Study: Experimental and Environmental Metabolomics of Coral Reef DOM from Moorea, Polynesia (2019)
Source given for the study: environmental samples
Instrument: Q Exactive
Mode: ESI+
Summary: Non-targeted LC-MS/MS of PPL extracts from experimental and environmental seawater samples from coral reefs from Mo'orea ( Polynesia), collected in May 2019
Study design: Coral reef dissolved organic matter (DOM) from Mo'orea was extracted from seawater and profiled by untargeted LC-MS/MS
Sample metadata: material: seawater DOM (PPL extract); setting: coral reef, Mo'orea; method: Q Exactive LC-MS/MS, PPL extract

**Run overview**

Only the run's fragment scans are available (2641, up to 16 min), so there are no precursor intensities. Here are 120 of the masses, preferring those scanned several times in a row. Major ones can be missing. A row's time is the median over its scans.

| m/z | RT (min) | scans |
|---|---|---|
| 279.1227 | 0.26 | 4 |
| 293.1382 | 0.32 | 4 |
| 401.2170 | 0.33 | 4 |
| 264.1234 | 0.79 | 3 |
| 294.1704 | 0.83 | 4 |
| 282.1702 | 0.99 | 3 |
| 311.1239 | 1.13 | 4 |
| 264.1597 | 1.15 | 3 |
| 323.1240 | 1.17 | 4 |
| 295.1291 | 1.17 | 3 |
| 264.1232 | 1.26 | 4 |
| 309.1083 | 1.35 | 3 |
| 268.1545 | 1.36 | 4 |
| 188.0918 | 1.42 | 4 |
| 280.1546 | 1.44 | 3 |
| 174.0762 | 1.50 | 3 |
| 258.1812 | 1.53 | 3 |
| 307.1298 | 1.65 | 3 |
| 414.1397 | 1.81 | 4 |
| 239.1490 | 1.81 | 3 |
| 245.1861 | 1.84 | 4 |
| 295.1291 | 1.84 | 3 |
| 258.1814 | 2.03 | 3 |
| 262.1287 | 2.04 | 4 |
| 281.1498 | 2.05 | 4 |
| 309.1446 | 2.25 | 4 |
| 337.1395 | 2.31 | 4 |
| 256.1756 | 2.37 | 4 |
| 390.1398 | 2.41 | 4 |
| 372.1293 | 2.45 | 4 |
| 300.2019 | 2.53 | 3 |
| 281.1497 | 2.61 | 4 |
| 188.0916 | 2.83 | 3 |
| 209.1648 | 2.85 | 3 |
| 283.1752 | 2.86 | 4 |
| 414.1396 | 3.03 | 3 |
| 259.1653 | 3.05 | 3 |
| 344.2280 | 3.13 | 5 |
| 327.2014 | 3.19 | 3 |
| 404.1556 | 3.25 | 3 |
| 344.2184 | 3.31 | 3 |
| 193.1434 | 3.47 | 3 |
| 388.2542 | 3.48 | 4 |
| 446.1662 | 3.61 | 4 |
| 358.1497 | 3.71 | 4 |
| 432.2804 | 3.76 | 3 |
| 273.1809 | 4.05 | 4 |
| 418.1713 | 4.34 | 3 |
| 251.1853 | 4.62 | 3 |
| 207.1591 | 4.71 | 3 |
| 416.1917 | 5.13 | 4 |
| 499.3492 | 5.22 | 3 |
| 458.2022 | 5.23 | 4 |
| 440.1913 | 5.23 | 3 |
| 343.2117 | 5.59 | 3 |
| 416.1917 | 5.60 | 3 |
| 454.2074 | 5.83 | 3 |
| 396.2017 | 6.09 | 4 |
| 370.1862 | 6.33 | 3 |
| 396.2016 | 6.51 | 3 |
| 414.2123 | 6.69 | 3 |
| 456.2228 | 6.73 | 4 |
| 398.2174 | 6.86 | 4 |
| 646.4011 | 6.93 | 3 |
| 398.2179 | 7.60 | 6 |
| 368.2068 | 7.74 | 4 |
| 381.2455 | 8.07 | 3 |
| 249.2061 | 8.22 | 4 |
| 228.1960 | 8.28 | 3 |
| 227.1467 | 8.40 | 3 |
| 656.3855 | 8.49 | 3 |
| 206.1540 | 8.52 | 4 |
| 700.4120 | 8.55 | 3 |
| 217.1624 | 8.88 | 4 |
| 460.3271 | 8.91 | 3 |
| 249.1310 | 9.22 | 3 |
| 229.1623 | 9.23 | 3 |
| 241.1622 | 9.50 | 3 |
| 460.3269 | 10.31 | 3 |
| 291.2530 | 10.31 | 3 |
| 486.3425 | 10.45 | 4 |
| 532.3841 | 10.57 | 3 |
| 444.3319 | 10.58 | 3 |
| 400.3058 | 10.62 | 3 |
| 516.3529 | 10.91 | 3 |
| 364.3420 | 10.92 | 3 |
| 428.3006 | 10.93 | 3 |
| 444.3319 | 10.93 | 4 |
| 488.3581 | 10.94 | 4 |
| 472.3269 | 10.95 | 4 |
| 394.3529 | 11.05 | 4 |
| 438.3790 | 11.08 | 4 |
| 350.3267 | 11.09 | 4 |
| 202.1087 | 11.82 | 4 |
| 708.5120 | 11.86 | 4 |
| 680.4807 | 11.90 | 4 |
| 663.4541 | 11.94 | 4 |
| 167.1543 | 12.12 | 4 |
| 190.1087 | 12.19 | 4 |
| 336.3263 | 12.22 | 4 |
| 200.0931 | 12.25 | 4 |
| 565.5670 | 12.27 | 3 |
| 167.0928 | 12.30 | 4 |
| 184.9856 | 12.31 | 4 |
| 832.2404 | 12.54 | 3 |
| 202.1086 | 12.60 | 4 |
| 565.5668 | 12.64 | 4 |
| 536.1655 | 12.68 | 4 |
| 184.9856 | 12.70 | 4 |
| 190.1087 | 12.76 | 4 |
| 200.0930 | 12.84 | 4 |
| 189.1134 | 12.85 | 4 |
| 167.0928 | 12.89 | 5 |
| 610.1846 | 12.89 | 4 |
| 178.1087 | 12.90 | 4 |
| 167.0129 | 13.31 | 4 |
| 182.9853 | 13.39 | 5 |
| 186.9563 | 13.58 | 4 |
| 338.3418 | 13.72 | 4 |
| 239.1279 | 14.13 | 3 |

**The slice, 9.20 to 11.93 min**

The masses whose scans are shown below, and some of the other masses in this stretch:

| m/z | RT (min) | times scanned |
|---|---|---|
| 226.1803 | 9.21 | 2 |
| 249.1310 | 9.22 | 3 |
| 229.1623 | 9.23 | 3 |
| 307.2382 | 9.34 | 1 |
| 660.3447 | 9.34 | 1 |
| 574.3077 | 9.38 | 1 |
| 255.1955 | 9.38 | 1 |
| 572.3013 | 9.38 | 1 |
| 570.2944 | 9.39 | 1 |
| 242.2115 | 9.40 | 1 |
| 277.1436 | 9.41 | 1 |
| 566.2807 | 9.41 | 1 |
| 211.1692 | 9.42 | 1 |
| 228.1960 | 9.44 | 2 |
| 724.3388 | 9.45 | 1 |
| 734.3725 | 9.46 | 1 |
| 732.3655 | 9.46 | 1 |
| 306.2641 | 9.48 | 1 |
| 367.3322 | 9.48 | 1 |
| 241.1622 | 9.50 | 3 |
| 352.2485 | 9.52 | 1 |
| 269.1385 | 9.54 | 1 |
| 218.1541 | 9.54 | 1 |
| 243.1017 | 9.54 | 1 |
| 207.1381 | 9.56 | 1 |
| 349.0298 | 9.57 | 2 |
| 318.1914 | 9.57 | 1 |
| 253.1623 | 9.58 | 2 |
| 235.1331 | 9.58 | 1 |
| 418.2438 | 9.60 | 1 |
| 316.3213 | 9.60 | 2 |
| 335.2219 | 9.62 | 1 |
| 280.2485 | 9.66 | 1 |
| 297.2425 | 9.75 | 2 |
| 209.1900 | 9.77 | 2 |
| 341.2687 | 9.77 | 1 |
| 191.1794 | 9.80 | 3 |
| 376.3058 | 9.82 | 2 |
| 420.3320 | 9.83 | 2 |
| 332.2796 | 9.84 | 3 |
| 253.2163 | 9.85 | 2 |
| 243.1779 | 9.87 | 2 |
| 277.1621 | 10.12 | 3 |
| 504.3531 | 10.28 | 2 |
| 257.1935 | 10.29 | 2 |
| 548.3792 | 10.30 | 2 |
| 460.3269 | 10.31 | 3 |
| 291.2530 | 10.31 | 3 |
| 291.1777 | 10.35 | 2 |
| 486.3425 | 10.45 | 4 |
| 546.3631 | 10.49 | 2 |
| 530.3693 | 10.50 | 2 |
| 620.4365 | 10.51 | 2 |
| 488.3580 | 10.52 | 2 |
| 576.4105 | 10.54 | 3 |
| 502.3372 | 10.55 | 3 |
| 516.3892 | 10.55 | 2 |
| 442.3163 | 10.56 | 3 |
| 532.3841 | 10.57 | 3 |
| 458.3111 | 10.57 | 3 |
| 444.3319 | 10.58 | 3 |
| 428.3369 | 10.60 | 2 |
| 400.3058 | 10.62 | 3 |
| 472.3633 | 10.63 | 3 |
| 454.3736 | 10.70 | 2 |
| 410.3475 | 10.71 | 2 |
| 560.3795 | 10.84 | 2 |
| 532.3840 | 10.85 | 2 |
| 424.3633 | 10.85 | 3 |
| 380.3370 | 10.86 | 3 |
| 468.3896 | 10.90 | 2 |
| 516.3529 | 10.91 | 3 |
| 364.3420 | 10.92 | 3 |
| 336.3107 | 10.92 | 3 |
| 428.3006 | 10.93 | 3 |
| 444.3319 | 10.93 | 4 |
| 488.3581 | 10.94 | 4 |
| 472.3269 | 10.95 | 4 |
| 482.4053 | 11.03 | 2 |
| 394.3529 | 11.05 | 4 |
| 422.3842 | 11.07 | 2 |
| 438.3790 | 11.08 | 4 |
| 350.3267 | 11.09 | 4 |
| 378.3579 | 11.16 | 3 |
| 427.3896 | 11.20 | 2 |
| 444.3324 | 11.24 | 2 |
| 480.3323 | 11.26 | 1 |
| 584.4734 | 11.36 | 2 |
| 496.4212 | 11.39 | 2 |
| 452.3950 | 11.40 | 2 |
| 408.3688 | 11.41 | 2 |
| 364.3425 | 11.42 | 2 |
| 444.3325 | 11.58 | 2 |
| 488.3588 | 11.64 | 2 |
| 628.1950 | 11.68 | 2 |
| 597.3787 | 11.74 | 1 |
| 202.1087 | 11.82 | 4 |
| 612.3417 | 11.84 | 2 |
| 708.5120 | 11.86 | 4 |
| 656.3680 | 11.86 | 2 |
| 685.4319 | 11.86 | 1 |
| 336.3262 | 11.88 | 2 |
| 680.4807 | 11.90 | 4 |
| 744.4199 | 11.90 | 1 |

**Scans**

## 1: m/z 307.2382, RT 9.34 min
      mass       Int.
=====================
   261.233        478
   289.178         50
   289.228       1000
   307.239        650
Likely formula C18H30N2O2 ([M+H]+, ion C18H31N2O2+).
Fragment ions: 261.233 = C17H29N2+ (CH2O2 lost); 289.228 = C18H29N2O+ (H2O lost); 307.239 = precursor

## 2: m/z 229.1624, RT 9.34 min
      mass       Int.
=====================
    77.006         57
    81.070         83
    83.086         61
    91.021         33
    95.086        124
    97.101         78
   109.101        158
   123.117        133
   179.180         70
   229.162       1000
Likely formula C13H24OS ([M+H]+, ion C13H25OS+).
Fragment ions: 77.006 = C2H5OS+ (C11H20 lost); 81.070 = C6H9+ (C7H16OS lost); 83.086 = C6H11+ (C7H14OS lost); 91.021 = C3H7OS+ (C10H18 lost); 95.086 = C7H11+ (C6H14OS lost); 97.101 = C7H13+ (C6H12OS lost); 109.101 = C8H13+ (C5H12OS lost); 123.117 = C9H15+ (C4H10OS lost); 179.180 = C13H23+ (H2OS lost); 229.162 = precursor

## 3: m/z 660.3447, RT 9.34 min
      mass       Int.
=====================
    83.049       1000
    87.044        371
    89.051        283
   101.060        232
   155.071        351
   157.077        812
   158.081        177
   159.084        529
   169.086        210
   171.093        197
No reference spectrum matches. No confident formula. Small ions: 169.086 C9H13O3+, 155.071 C8H11O3+, 101.060 C5H9O2+, 87.044 C4H7O2+, 83.049 C5H7O+.

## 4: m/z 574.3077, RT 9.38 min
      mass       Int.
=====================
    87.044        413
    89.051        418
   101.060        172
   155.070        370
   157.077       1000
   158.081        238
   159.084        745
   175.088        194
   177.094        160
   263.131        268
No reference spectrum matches. No confident formula. Small ions: 155.070 C8H11O3+, 101.060 C5H9O2+, 87.044 C4H7O2+.

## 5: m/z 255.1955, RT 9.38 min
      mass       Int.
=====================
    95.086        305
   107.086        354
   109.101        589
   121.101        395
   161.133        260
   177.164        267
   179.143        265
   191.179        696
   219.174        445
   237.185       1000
The ion is C15H27O3+.
Fragment ions: 95.086 = C7H11+ (C8H16O3 lost); 107.086 = C8H11+ (C7H16O3 lost); 109.101 = C8H13+ (C7H14O3 lost); 121.101 = C9H13+ (C6H14O3 lost); 161.133 = C12H17+; 177.164 = C13H21+ (C2H6O3 lost); 179.143 = C12H19O+ (C3H8O2 lost); 191.179 = C14H23+ (CH2O2 + H2O lost); 219.174 = C15H23O+ (2 H2O lost); 237.185 = C15H25O2+ (H2O lost)

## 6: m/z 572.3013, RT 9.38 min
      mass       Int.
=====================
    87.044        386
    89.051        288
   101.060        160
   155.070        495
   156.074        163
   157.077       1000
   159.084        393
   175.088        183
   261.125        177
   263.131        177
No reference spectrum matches. No confident formula. Small ions: 155.070 C8H11O3+, 101.060 C5H9O2+, 87.044 C4H7O2+.

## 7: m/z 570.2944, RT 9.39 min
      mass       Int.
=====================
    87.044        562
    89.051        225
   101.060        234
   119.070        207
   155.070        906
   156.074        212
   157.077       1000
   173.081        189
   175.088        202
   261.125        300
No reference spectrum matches. No confident formula. Small ions: 173.081 C8H13O4+, 155.070 C8H11O3+, 119.070 C5H11O3+, 101.060 C5H9O2+, 87.044 C4H7O2+.

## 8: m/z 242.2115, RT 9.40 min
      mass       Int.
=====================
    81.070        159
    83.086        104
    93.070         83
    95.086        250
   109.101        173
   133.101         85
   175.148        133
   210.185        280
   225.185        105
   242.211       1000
The ion is C14H28NO2+.
Fragment ions: 81.070 = C6H9+ (C8H19NO2 lost); 83.086 = C6H11+ (C8H17NO2 lost); 93.070 = C7H9+; 95.086 = C7H11+ (C7H17NO2 lost); 109.101 = C8H13+ (C6H15NO2 lost); 133.101 = C10H13+; 175.148 = C13H19+; 210.185 = C13H24NO+ (CH4O lost); 225.185 = C14H25O2+ (NH3 lost); 242.211 = precursor

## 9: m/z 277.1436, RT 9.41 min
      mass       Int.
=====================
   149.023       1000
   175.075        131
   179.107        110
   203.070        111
The ion is C16H21O4+.
Fragment ions: 149.023 = C8H5O3+ (C8H16O lost); 175.075 = C11H11O2+ (C5H10O2 lost); 179.107 = C11H15O2+ (C5H6O2 lost); 203.070 = C12H11O3+ (C4H10O lost)

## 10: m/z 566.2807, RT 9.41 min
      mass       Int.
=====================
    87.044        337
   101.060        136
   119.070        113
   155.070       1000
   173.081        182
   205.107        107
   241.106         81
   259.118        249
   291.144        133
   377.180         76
Likely formula C25H40O13 ([M+NH4]+, ion C25H44NO13+). Likely class: Carboxylic acids and derivatives.
Possible structures for C25H40O13 [M+NH4]+ (probability): COC(=O)CC(C)OC(=O)CC(C)OC(=O)CC(C)OC(=O)CC(C)OC(=O)CC(C)OC(=O)CC(C)O (in silico), p=16%; other, p=84%
Fragment ions: 87.044 = C4H7O2+; 101.060 = C5H9O2+; 119.070 = C5H11O3+; 155.070 = C8H11O3+; 173.081 = C8H13O4+; 205.107 = C9H17O5+; 259.118 = C12H19O6+; 291.144 = C13H23O7+; 377.180 = C17H29O9+ (C8H15NO4 lost)

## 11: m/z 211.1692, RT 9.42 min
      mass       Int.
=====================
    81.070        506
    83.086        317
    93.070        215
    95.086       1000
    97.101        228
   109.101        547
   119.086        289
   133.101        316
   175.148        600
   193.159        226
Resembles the [M+H-H2O]+ spectrum of 3-hydroxylauric acid (CCCCCCCCCC(O)CC(=O)O, m/z 199.1693); the precursor differs by +C. That gives C13H23O2+. The scaffold is a hypothesis.
Fragment ions: 81.070 = C6H9+ (C7H14O2 lost); 83.086 = C6H11+ (C7H12O2 lost); 93.070 = C7H9+ (C6H14O2 lost); 95.086 = C7H11+ (C6H12O2 lost); 97.101 = C7H13+ (C6H10O2 lost); 109.101 = C8H13+ (C5H10O2 lost); 133.101 = C10H13+; 175.148 = C13H19+ (2 H2O lost); 193.159 = C13H21O+ (H2O lost)

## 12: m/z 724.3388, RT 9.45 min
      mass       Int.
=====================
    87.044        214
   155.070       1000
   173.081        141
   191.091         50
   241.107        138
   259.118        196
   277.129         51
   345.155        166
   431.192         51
Likely formula C32H50O17 ([M+NH4]+, ion C32H54NO17+). Likely class: Carboxylic acids and derivatives.
Possible structures for C32H50O17 [M+NH4]+ (probability): CC(O)CC(=O)OC(C)CC(=O)OC(C)CC(=O)OC(C)CC(=O)OC(C)CC(=O)OC(C)CC(=O)OC(C)CC(=O)OC(C)CC(=O)O (in silico), p=24%; other, p=76%
Fragment ions: 87.044 = C4H7O2+; 155.070 = C8H11O3+; 173.081 = C8H13O4+; 191.091 = C8H15O5+; 241.107 = C12H17O5+; 259.118 = C12H19O6+; 277.129 = C12H21O7+; 345.155 = C16H25O8+; 431.192 = C20H31O10+

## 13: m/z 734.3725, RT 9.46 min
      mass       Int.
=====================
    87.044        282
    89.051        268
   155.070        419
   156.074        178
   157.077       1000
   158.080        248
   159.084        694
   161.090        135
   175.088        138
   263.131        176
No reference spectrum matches. No confident formula. Small ions: 155.070 C8H11O3+, 87.044 C4H7O2+.

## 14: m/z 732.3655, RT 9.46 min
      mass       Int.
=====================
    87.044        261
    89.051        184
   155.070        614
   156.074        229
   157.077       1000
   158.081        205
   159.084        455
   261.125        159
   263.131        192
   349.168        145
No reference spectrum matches. No confident formula. Small ions: 155.070 C8H11O3+, 87.044 C4H7O2+.

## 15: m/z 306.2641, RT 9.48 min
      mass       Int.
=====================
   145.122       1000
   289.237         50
Tentative composition C16H36NO4+.
Fragment ions: 145.122 = C8H17O2+ (C8H19NO2 lost); 289.237 = C16H33O4+ (NH3 lost)

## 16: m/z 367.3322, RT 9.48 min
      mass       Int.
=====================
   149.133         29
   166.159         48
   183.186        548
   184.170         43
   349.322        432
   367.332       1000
The ion is C22H43N2O2+. Likely class: Lactams.
Fragment ions: 149.133 = C11H17+; 166.159 = C11H20N+; 183.186 = C11H23N2+ (C11H20O2 lost); 184.170 = C11H22NO+ (C11H21NO lost); 349.322 = C22H41N2O+ (H2O lost); 367.332 = precursor

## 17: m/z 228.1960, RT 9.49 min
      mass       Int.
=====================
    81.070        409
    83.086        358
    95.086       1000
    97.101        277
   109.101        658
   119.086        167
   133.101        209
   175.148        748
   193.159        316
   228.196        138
The ion is C13H26NO2+. Likely class: Fatty Acyls.
Fragment ions: 81.070 = C6H9+ (C7H17NO2 lost); 83.086 = C6H11+ (C7H15NO2 lost); 95.086 = C7H11+ (C6H15NO2 lost); 97.101 = C7H13+ (C6H13NO2 lost); 109.101 = C8H13+ (C5H13NO2 lost); 119.086 = C9H11+; 133.101 = C10H13+; 175.148 = C13H19+ (2 H2O + NH3 lost); 193.159 = C13H21O+ (H2O + NH3 lost); 228.196 = precursor

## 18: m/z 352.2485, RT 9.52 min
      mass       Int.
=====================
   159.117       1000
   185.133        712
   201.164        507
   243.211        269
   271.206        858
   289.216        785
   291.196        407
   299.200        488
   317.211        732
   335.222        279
Likely formula C20H30O4 ([M+NH4]+, ion C20H34NO4+).
Fragment ions: 159.117 = C12H15+ (C8H19NO4 lost); 185.133 = C14H17+; 201.164 = C15H21+ (C5H13NO4 lost); 243.211 = C18H27+ (C2H7NO4 lost); 271.206 = C19H27O+; 289.216 = C19H29O2+ (CH5NO2 lost); 291.196 = C18H27O3+ (C2H7NO lost); 299.200 = C20H27O2+ (2 H2O + NH3 lost); 317.211 = C20H29O3+ (H2O + NH3 lost); 335.222 = C20H31O4+ (NH3 lost)

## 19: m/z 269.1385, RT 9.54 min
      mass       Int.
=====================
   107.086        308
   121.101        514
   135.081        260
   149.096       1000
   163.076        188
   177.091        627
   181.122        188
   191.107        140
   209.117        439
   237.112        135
The ion is C14H21O5+.
Fragment ions: 107.086 = C8H11+ (C6H10O5 lost); 121.101 = C9H13+ (C5H8O5 lost); 135.081 = C9H11O+ (C5H10O4 lost); 149.096 = C10H13O+ (C4H8O4 lost); 163.076 = C10H11O2+ (C4H10O3 lost); 177.091 = C11H13O2+ (C3H8O3 lost); 181.122 = C11H17O2+ (C3H4O3 lost); 191.107 = C12H15O2+ (C2H6O3 lost); 209.117 = C12H17O3+ (C2H4O2 lost); 237.112 = C13H17O4+ (CH4O lost)

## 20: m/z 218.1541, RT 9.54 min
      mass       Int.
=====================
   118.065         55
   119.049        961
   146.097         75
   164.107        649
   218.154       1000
Likely formula C14H19NO ([M+H]+, ion C14H20NO+). Likely class: Benzene and substituted derivatives.
Fragment ions: 118.065 = C8H8N+ (C6H12O lost); 119.049 = C8H7O+ (C6H13N lost); 146.097 = C10H12N+ (C4H8O lost); 164.107 = C10H14NO+ (C4H6 lost); 218.154 = precursor

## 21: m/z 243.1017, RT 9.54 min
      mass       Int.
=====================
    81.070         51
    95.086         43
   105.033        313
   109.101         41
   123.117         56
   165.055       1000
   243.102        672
The ion is C15H15O3+. Likely class: Benzene and substituted derivatives.
Fragment ions: 81.070 = C6H9+ (C9H6O3 lost); 95.086 = C7H11+ (C8H4O3 lost); 105.033 = C7H5O+ (C8H10O2 lost); 165.055 = C9H9O3+ (C6H6 lost); 243.102 = precursor

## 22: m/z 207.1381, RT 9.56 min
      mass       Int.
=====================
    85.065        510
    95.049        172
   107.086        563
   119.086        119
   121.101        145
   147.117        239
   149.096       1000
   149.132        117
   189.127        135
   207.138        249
The ion is C13H19O2+.
Fragment ions: 85.065 = C5H9O+ (C8H10O lost); 95.049 = C6H7O+ (C7H12O lost); 107.086 = C8H11+ (C5H8O2 lost); 119.086 = C9H11+ (C4H8O2 lost); 121.101 = C9H13+ (C4H6O2 lost); 147.117 = C11H15+ (C2H4O2 lost); 149.096 = C10H13O+ (C3H6O lost); 149.132 = C11H17+ (C2H2O2 lost); 189.127 = C13H17O+ (H2O lost); 207.138 = precursor

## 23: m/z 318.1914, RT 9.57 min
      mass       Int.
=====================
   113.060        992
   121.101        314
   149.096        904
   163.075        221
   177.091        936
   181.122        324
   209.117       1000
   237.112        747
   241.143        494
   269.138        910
Likely formula C15H24O6 ([M+NH4]+, ion C15H28NO6+).
Fragment ions: 113.060 = C6H9O2+; 121.101 = C9H13+ (C6H15NO6 lost); 149.096 = C10H13O+; 163.075 = C10H11O2+; 181.122 = C11H17O2+ (C4H11NO4 lost); 209.117 = C12H17O3+; 237.112 = C13H17O4+; 241.143 = C13H21O4+ (C2H7NO2 lost); 269.138 = C14H21O5+

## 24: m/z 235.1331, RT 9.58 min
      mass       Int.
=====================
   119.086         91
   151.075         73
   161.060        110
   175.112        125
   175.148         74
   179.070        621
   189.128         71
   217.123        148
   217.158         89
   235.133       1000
The ion is C14H19O3+.
Fragment ions: 119.086 = C9H11+ (C5H8O3 lost); 151.075 = C9H11O2+ (C5H8O lost); 161.060 = C10H9O2+ (C4H10O lost); 175.112 = C12H15O+ (C2H4O2 lost); 179.070 = C10H11O3+ (C4H8 lost); 189.128 = C13H17O+ (CH2O2 lost); 217.123 = C14H17O2+ (H2O lost); 235.133 = precursor

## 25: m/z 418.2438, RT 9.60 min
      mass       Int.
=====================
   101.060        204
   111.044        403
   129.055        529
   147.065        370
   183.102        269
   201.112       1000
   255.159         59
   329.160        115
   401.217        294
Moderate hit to (AA-BD)2 cylic, C1(=O)CCCCC(=O)OCCCCOC(=O)CCCCC(=O)OCCCCO1; C20H32O8 as [M+NH4]+. The formula is firmer than the structure.
Fragment ions: 101.060 = C5H9O2+; 111.044 = C6H7O2+; 129.055 = C6H9O3+; 147.065 = C6H11O4+; 183.102 = C10H15O3+; 201.112 = C10H17O4+; 255.159 = C14H23O4+ (C6H13NO4 lost); 401.217 = C20H33O8+ (NH3 lost)

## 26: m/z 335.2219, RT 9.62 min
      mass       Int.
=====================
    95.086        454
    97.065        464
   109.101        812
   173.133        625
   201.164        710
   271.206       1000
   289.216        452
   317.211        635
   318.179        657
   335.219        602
Likely formula C20H30O4 ([M+H]+, ion C20H31O4+).
Fragment ions: 95.086 = C7H11+; 97.065 = C6H9O+; 109.101 = C8H13+; 173.133 = C13H17+ (C7H14O4 lost); 201.164 = C15H21+ (C5H10O4 lost); 271.206 = C19H27O+ (CH2O2 + H2O lost); 289.216 = C19H29O2+ (CH2O2 lost); 317.211 = C20H29O3+ (H2O lost); 335.219 = precursor

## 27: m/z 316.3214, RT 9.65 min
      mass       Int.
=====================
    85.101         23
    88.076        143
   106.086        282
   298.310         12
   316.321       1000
The ion is C19H42NO2+.
Fragment ions: 85.101 = C6H13+; 298.310 = C19H40NO+ (H2O lost); 316.321 = precursor

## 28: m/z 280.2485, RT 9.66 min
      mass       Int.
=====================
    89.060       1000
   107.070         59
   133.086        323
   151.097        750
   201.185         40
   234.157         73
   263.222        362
Likely formula C14H30O4 ([M+NH4]+, ion C14H34NO4+). Likely class: Organooxygen compounds.
Possible structures for C14H30O4 [M+NH4]+ (probability): 2-[2-(2-octoxyethoxy)ethoxy]ethanol, CCCCCCCCOCCOCCOCCO, p=43%; other, p=57%
Fragment ions: 107.070 = C4H11O3+ (C10H23NO lost); 151.097 = C6H15O4+ (C8H19N lost); 201.185 = C12H25O2+; 263.222 = C14H31O4+ (NH3 lost)

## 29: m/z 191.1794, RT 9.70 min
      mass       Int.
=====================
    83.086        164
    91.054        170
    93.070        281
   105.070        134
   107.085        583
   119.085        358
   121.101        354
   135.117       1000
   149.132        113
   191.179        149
The ion is C14H23+. May be an in-source fragment.
Fragment ions: 83.086 = C6H11+ (C8H12 lost); 91.054 = C7H7+ (C7H16 lost); 93.070 = C7H9+ (C7H14 lost); 105.070 = C8H9+ (C6H14 lost); 107.085 = C8H11+ (C6H12 lost); 119.085 = C9H11+ (C5H12 lost); 121.101 = C9H13+ (C5H10 lost); 135.117 = C10H15+ (C4H8 lost); 149.132 = C11H17+ (C3H6 lost); 191.179 = precursor

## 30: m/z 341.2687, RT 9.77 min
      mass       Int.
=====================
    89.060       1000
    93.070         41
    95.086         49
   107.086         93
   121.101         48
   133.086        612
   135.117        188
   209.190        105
The ion is C20H37O4+.
Fragment ions: 93.070 = C7H9+; 95.086 = C7H11+; 107.086 = C8H11+; 121.101 = C9H13+; 135.117 = C10H15+; 209.190 = C14H25O+ (C6H12O3 lost)

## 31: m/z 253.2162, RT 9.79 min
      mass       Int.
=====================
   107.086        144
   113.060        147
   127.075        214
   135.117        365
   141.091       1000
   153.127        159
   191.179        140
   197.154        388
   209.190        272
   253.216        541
The ion is C16H29O2+.
Fragment ions: 107.086 = C8H11+ (C8H18O2 lost); 113.060 = C6H9O2+ (C10H20 lost); 127.075 = C7H11O2+ (C9H18 lost); 135.117 = C10H15+ (C6H14O2 lost); 141.091 = C8H13O2+ (C8H16 lost); 153.127 = C10H17O+ (C6H12O lost); 191.179 = C14H23+ (C2H6O2 lost); 197.154 = C12H21O2+ (C4H8 lost); 209.190 = C14H25O+ (C2H4O lost); 253.216 = precursor

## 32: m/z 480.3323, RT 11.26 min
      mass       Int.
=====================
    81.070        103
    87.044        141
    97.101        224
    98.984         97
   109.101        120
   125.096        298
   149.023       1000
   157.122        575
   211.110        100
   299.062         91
Tentative composition C27H46NO6+.
Fragment ions: 81.070 = C6H9+; 87.044 = C4H7O2+; 97.101 = C7H13+; 109.101 = C8H13+; 125.096 = C8H13O+; 149.023 = C8H5O3+; 157.122 = C9H17O2+

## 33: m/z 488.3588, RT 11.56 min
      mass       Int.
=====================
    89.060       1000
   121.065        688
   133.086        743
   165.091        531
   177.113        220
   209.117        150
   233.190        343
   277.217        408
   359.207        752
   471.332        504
[M+NH4]+ of C26H46O7, probably CC(C)(C)CC(C)(C)c1ccc(OCCOCCOCCOCCOCCOCCO)cc1. Likely class: Benzene and substituted derivatives.
Possible structures for C26H46O7 [M+NH4]+ (probability): CC(C)(C)CC(C)(C)c1ccc(OCCOCCOCCOCCOCCOCCO)cc1, p=77%; other, p=23%
Fragment ions: 121.065 = C8H9O+; 165.091 = C10H13O2+; 209.117 = C12H17O3+; 233.190 = C16H25O+; 359.207 = C18H31O7+ (C8H19N lost); 471.332 = C26H47O7+ (NH3 lost)

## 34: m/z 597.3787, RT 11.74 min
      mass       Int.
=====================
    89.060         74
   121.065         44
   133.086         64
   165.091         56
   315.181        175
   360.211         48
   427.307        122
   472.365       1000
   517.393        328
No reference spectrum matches. No confident formula. Small ions: 133.086 C6H13O3+, 89.060 C4H9O2+.

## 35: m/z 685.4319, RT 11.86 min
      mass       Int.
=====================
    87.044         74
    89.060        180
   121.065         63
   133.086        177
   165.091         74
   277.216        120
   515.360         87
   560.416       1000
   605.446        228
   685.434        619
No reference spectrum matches. No confident formula. Small ions: 133.086 C6H13O3+, 121.065 C8H9O+, 89.060 C4H9O2+, 87.044 C4H7O2+. Often a marker: 133.086 (polyethylene glycol unit), 89.060 (polyethylene glycol unit); isomers are possible.

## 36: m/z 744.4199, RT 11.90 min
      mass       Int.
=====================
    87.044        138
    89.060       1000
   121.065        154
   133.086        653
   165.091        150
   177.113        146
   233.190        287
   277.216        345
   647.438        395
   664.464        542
Tentative composition C34H66NO14S+.
Fragment ions: 87.044 = C4H7O2+; 89.060 = C4H9O2+; 121.065 = C8H9O+; 133.086 = C6H13O3+; 165.091 = C10H13O2+; 177.113 = C8H17O4+; 233.190 = C16H25O+; 277.216 = C18H29O2+; 647.438 = C34H63O11+ (H3NO3S lost); 664.464 = C34H66NO11+ (SO3 lost)

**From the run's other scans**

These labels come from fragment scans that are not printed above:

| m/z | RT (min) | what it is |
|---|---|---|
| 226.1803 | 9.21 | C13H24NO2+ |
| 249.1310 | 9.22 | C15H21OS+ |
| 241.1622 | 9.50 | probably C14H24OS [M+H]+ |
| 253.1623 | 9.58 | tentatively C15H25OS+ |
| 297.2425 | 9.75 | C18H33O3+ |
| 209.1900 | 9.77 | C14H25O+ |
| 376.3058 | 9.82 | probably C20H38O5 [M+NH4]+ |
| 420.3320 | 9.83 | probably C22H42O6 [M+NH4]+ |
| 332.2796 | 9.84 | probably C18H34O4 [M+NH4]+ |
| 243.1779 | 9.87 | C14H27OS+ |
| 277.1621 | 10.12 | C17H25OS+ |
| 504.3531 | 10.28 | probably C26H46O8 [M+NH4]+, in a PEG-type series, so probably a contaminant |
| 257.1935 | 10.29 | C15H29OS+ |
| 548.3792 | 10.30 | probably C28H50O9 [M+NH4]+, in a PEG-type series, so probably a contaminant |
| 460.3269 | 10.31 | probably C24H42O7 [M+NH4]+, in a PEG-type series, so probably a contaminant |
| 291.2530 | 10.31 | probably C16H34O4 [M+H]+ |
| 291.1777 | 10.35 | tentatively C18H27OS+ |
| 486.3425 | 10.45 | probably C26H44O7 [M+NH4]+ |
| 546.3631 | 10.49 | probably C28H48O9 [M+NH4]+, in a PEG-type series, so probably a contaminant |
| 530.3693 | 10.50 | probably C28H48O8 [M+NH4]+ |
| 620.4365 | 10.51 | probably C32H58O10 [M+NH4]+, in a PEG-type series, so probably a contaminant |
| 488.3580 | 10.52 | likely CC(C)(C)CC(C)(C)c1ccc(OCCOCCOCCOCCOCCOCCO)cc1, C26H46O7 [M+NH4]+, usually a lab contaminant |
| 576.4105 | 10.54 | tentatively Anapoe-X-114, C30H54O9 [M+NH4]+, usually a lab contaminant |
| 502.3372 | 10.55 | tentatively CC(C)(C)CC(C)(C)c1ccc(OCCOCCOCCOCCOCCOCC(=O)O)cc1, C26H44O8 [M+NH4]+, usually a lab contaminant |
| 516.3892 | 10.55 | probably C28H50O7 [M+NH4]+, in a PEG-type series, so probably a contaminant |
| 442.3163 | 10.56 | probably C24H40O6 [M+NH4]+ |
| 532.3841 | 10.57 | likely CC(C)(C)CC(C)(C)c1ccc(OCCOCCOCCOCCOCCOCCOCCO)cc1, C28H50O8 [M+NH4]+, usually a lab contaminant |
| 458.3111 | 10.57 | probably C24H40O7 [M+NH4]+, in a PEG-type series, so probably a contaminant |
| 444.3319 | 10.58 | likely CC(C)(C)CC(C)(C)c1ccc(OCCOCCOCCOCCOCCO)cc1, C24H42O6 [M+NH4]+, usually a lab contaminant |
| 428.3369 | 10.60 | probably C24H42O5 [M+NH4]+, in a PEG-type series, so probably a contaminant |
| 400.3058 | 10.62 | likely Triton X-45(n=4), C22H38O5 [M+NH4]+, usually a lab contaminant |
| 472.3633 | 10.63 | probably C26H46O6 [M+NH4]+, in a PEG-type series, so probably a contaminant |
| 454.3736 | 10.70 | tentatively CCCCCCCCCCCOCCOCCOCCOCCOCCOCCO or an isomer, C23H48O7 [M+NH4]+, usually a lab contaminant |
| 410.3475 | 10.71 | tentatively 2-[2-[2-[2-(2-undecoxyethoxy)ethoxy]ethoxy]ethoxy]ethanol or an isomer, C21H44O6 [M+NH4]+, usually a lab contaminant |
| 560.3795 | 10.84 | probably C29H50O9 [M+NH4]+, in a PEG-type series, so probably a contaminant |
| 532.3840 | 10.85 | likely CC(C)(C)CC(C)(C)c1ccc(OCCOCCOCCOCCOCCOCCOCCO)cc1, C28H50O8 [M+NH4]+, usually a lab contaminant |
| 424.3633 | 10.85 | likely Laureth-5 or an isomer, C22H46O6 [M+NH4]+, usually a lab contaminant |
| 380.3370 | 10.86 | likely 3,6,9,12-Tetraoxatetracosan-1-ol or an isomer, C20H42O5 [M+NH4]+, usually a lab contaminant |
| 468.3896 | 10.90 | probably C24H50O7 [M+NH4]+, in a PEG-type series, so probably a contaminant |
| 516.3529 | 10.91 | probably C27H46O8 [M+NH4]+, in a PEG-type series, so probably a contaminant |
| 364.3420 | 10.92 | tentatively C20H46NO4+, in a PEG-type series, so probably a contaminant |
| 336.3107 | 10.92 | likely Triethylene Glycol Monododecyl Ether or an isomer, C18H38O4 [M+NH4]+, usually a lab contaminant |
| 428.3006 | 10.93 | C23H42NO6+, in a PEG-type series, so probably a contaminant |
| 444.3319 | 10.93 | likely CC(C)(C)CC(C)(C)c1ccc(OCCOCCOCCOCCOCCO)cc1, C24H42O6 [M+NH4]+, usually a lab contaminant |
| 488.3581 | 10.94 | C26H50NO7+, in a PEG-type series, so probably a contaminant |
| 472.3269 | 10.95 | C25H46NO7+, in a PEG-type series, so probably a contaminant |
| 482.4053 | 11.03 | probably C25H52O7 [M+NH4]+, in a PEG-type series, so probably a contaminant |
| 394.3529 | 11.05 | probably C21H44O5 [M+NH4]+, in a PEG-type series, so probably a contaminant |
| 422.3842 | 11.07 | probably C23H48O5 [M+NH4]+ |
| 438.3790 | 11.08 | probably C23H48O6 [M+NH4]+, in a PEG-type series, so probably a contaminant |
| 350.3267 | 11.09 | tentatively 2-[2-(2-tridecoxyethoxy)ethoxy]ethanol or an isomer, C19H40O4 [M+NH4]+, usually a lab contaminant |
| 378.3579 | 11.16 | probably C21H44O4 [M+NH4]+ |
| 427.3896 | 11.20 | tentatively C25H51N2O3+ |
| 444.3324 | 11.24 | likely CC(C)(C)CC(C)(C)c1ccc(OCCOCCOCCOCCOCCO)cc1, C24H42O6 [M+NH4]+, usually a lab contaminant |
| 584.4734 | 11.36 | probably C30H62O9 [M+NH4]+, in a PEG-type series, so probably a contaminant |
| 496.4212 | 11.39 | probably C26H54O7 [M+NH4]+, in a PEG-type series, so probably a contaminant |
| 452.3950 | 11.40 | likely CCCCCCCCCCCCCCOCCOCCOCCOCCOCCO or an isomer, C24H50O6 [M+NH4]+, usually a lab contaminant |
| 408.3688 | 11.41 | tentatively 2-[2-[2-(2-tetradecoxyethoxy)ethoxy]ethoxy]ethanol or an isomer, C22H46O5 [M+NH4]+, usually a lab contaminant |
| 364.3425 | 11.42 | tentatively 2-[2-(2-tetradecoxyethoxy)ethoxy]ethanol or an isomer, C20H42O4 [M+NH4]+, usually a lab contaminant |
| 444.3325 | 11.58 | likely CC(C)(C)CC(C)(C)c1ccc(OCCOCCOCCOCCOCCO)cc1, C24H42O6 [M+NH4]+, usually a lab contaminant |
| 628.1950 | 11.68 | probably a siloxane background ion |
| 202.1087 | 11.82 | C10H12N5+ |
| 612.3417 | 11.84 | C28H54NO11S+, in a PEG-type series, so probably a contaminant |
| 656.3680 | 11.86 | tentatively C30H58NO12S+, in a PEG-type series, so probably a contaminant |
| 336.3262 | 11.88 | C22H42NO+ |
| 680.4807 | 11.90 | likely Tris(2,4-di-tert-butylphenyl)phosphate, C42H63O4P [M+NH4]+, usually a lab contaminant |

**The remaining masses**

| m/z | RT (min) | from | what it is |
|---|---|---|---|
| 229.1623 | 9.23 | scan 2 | probably C13H24OS [M+H]+ |
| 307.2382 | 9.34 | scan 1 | probably C18H30N2O2 [M+H]+ |
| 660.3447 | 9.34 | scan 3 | no label |
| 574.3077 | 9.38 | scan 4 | no label |
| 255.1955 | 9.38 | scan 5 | C15H27O3+ |
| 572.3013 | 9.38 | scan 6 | no label |
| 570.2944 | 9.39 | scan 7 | no label |
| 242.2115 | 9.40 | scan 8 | C14H28NO2+ |
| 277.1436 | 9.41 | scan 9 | C16H21O4+ |
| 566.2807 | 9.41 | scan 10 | probably C25H40O13 [M+NH4]+ |
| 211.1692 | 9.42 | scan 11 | C13H23O2+ |
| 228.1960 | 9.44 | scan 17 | C13H26NO2+ |
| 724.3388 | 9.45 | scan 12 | probably C32H50O17 [M+NH4]+ |
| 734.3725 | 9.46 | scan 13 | no label |
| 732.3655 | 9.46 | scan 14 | no label |
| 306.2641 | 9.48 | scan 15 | tentatively C16H36NO4+ |
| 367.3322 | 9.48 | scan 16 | C22H43N2O2+ |
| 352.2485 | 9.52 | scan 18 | probably C20H30O4 [M+NH4]+ |
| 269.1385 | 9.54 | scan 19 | C14H21O5+ |
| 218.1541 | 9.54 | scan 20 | probably C14H19NO [M+H]+ |
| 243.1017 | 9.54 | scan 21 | C15H15O3+ |
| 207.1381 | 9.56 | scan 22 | C13H19O2+ |
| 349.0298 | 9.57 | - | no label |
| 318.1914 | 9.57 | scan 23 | probably C15H24O6 [M+NH4]+ |
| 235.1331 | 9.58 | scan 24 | C14H19O3+ |
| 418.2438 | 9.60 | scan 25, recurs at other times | tentatively (AA-BD)2 cylic or an isomer, C20H32O8 [M+NH4]+, usually a lab contaminant (perhaps background, or a peak's tail) |
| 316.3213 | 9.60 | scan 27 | C19H42NO2+ |
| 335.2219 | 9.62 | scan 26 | probably C20H30O4 [M+H]+ |
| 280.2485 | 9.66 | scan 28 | probably C14H30O4 [M+NH4]+ |
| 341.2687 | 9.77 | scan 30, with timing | probably [M+H-H2O]+ of the molecule that gives 376.3058 (C20H38O5) |
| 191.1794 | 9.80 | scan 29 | C14H23+ |
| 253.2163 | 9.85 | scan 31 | C16H29O2+ |
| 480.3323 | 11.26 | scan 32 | tentatively C27H46NO6+ |
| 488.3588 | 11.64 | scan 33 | likely CC(C)(C)CC(C)(C)c1ccc(OCCOCCOCCOCCOCCOCCO)cc1, C26H46O7 [M+NH4]+, usually a lab contaminant |
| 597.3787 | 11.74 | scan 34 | no label |
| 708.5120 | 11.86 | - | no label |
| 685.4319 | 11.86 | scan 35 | no label |
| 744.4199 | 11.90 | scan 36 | tentatively C34H66NO14S+, in a PEG-type series, so probably a contaminant |

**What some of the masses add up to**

- At 9.82 min, 2 masses probably come from one molecule, C20H38O5: 376.3058 [M+NH4]+ and 341.2687 [M+H-H2O]+.